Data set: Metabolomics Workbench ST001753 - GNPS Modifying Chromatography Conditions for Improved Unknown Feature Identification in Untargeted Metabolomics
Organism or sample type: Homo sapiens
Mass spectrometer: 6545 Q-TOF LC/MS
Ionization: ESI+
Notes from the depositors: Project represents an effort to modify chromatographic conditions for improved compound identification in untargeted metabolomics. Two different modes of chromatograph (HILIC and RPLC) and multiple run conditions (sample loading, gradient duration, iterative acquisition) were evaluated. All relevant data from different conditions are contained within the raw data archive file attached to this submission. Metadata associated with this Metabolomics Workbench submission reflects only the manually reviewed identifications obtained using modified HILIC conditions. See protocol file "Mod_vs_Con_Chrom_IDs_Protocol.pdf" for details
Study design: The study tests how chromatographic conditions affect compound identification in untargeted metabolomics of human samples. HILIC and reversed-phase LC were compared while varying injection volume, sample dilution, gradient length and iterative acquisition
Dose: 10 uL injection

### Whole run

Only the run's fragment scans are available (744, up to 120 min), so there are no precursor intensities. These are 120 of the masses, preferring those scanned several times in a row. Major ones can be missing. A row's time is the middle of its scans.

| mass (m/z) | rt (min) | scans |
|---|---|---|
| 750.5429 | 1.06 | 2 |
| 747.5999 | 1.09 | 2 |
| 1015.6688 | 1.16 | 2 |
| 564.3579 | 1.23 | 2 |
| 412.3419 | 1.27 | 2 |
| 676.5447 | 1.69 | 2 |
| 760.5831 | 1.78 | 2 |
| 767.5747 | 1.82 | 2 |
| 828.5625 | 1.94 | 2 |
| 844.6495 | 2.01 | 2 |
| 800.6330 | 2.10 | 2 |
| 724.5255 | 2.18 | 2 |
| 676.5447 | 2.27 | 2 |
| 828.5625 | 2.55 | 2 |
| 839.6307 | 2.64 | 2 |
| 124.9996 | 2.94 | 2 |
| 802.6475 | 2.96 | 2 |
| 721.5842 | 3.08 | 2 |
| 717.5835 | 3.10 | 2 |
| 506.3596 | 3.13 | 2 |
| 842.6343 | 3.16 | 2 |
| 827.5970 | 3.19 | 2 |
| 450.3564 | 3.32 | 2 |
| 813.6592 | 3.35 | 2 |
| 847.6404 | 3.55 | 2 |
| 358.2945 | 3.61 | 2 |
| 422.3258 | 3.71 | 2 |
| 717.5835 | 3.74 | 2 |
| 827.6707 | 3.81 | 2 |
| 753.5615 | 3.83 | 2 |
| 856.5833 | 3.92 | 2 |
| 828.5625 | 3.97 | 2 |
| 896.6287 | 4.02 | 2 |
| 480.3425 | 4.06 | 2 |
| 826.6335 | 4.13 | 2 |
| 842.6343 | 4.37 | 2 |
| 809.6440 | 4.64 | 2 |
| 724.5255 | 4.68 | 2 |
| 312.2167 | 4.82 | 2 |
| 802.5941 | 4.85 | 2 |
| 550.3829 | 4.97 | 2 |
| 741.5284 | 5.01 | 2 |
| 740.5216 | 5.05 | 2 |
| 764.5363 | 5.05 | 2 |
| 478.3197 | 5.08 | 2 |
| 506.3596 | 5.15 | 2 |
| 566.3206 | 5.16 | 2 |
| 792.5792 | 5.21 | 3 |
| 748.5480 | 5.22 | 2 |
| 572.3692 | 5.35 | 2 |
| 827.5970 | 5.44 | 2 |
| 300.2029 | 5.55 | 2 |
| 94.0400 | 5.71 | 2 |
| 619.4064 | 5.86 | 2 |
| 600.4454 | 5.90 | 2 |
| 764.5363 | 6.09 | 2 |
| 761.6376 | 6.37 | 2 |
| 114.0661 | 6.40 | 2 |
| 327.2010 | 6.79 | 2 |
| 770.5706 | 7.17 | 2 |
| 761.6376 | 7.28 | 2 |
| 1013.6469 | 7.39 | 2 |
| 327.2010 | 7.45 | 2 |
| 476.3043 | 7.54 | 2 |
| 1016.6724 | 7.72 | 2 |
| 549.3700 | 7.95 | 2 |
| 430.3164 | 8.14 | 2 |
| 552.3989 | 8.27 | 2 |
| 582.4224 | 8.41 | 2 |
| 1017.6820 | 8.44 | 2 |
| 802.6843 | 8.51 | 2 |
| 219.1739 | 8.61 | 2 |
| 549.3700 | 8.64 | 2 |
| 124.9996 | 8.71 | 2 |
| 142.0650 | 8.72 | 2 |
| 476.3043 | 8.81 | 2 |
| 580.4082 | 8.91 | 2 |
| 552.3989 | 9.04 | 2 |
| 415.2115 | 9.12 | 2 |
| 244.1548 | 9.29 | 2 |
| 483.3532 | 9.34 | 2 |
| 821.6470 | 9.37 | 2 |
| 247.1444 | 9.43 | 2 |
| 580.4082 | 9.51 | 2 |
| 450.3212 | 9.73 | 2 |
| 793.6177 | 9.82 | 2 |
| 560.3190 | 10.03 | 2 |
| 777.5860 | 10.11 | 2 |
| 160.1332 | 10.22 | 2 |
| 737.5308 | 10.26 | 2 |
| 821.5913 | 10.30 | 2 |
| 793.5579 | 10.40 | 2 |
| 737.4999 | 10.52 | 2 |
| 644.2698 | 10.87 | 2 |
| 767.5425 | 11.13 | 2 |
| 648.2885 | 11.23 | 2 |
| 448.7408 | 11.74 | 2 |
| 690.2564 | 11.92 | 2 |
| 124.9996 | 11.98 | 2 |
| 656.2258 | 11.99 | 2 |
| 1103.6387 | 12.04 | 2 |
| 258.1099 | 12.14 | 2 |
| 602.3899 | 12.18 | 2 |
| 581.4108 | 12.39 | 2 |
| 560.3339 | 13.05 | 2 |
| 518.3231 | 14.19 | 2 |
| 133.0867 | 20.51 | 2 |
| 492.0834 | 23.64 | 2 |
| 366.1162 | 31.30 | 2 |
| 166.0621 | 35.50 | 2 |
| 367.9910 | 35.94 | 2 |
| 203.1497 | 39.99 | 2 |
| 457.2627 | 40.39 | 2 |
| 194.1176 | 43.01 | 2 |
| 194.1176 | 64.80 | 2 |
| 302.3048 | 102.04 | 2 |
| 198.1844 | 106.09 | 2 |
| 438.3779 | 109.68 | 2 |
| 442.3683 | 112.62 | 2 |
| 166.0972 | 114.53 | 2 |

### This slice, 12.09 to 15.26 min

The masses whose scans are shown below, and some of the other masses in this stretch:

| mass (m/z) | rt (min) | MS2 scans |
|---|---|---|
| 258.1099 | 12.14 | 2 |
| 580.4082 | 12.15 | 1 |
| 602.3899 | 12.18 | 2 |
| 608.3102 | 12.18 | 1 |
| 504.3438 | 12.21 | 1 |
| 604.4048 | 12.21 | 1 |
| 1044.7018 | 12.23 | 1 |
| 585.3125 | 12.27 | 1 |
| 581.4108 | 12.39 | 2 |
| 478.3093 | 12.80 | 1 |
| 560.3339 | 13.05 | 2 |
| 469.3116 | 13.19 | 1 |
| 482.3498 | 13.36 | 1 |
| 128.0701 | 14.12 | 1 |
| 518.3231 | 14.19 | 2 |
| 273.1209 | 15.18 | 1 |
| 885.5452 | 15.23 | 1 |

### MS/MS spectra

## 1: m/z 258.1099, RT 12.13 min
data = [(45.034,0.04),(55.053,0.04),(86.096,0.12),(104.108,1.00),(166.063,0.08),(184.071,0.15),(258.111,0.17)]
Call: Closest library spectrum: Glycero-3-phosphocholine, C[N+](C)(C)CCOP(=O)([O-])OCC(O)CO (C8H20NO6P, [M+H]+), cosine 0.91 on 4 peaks; too weak to name it. Formula candidates: C8H21NO6P+, score 0.41. By mass alone: 104.108 C5H14NO+, 86.096 C5H12N+.

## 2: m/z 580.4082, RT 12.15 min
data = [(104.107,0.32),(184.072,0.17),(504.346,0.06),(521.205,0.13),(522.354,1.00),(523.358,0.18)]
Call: Ion formula probably C28H59N3O7P+. (p = 0.74).
Annotated peaks:
- 104.107 C5H14NO+
- 504.346 C26H51NO6P+ (loss of C2H8N2O)
- 522.354 C26H53NO7P+ (loss of C2H6N2)

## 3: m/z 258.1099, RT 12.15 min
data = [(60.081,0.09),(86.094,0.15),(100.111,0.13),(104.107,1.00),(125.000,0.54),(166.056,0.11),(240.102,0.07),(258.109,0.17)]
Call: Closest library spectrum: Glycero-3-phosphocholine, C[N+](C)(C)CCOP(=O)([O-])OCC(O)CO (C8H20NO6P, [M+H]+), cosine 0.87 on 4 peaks; too weak to name it. Formula candidates: C8H21NO6P+, score 0.74; C10H21KNO4+, score 0.21. Assuming C8H21NO6P+: fragment formulas: 125.000 C2H6O4P+, 104.107 C5H14NO+, 100.111 C6H14N+, 60.081 C3H10N+.

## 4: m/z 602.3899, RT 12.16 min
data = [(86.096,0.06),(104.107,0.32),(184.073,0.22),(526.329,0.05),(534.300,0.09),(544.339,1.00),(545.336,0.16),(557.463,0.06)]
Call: Ion formula probably C28H58N3NaO7P+. This ion alone may not settle the call. (p = 0.72).
Annotated peaks:
- 86.096 C5H12N+
- 104.107 C5H14NO+
- 526.329 C26H50NNaO6P+ (loss of C2H8N2O)
- 544.339 C26H52NNaO7P+ (loss of C2H6N2)

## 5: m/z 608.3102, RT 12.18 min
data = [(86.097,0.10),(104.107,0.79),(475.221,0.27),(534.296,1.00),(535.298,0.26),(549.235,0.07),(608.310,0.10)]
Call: Ion formula probably C30H52KNO7P+. (p = 0.61).
Annotated peaks:
- 86.097 C5H12N+
- 104.107 C5H14NO+
- 549.235 C27H43KO7P+ (loss of C3H9N)
- 608.310 precursor

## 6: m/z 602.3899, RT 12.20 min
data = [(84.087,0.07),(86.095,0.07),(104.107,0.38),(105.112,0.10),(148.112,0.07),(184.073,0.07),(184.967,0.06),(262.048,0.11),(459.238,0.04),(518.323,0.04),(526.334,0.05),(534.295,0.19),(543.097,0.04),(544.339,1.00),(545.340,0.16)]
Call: Ion formula probably C28H58N3NaO7P+. This ion alone may not settle the call. (p = 0.72).
Annotated peaks:
- 86.095 C5H12N+
- 104.107 C5H14NO+
- 148.112 C10H14N+
- 526.334 C25H50N3NaO5P+ (loss of C3H8O2)
- 544.339 C26H52NNaO7P+ (loss of C2H6N2)

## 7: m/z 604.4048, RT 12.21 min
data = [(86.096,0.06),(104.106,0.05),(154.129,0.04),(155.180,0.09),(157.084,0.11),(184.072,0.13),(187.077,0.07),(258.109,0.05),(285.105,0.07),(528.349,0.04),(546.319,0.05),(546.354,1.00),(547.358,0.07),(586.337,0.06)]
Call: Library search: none. No formula scored well. By mass alone: 155.180 C11H23+, 104.106 C5H14NO+, 86.096 C5H12N+.

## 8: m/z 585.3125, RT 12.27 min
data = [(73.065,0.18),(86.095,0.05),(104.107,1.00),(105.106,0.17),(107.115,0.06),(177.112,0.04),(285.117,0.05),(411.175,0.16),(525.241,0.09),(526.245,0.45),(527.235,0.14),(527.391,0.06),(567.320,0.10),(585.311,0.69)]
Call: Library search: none. No formula scored well. By mass alone: 104.107 C5H14NO+, 73.065 C4H9O+.

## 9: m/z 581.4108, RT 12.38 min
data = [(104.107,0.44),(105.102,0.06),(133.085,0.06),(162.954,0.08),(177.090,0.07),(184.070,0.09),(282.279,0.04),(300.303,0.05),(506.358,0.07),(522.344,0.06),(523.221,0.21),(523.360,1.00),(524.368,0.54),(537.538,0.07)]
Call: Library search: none. No formula scored well. By mass alone: 105.102 C4H13N2O+, 104.107 C5H14NO+.

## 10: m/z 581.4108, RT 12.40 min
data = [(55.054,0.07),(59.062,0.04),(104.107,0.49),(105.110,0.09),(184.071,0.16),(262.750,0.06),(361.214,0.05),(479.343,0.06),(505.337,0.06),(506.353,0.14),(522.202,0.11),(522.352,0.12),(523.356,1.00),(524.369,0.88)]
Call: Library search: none. No formula scored well. By mass alone: 104.107 C5H14NO+, 55.054 C4H7+.

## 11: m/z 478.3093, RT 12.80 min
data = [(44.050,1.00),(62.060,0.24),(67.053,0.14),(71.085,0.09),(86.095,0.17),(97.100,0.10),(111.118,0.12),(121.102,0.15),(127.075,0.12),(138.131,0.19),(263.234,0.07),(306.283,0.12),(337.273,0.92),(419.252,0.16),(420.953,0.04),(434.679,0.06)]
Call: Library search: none. No formula scored well. By mass alone: 121.102 C9H13+, 111.118 C8H15+, 86.095 C5H12N+, 71.085 C5H11+, 62.060 C2H8NO+, 44.050 C2H6N+.

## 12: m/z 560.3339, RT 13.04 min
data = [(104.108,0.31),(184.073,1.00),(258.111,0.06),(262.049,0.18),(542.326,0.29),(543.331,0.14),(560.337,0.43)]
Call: C28H51NO8P+; most likely C28H50NO8P as [M+H]+. No structure assigned. (p = 0.97). Likely class: Glycerophospholipids.
Annotated peaks:
- 104.108 C5H14NO+
- 542.326 C28H49NO7P+ (loss of H2O)
- 560.337 precursor

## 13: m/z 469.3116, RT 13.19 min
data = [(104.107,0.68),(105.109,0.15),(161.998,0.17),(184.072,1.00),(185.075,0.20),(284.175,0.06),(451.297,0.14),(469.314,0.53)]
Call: The ion is C22H47NO7P+. (p = 0.90) Likely class: Glycerophospholipids. The selected precursor is its M+1 isotope peak.

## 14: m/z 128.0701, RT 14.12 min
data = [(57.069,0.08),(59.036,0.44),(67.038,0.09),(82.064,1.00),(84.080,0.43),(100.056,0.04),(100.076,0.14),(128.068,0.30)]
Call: The ion is C6H10NO2+. (p = 1.00).
Annotated peaks:
- 57.069 C4H9+ (loss of C2HNO2)
- 82.064 C5H8N+ (loss of CH2O2)
- 84.080 C5H10N+ (loss of CO2)
- 100.076 C5H10NO+ (loss of CO)

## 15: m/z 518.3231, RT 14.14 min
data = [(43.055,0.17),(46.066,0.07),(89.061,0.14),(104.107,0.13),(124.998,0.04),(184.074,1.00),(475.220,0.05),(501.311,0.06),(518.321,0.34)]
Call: lysophosphatidylcholine; LPC 18:3; C26H48NO7P; [M+H]+. The chain is known only by its carbons and double bonds.
Annotated peaks:
- 43.055 C3H7+
- 46.066 C2H8N+
- 104.107 C5H14NO+
- 518.321 precursor

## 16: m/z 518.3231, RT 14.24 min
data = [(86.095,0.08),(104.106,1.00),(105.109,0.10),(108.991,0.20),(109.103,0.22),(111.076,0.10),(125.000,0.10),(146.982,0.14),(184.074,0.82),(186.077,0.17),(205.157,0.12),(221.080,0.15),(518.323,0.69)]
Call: A weak lead: LPC 16:0, C24H50NO7P, [M+Na]+. This ion alone may not settle the call. (p = 0.50).
Annotated peaks:
- 104.106 C5H14NO+
- 146.982 C2H5NaO4P+
- 221.080 C12H13O4+
- 518.323 precursor

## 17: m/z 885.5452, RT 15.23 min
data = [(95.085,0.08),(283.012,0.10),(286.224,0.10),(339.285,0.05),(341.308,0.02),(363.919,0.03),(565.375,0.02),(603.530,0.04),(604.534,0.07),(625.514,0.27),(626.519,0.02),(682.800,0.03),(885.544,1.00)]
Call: C45H83NaO13P+; most likely C45H83O13P as [M+Na]+. No structure assigned. (p = 0.78).
Annotated peaks:
- 95.085 C7H11+
- 339.285 C19H40NaO3+
- 885.544 precursor

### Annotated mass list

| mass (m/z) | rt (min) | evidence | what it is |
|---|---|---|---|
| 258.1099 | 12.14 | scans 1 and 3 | unknown |
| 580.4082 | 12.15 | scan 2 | tentatively C28H59N3O7P+ |
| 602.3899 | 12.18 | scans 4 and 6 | tentatively C28H58N3NaO7P+ |
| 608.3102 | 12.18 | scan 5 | tentatively C30H52KNO7P+ |
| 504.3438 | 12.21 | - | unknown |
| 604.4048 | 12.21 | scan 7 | unknown |
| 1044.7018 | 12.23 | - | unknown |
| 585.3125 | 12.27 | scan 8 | unknown |
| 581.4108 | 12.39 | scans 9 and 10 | unknown |
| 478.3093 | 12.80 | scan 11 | unknown |
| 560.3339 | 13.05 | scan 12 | probably C28H50NO8P [M+H]+ |
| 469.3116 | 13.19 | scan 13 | perhaps an isotope peak of C22H47NO7P+ |
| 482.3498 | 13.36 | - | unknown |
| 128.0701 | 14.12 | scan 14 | C6H10NO2+ |
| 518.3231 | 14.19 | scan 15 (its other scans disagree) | LPC 18:3, C26H48NO7P [M+H]+ |
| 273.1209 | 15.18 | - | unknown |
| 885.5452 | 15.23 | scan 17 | probably C45H83O13P [M+Na]+ |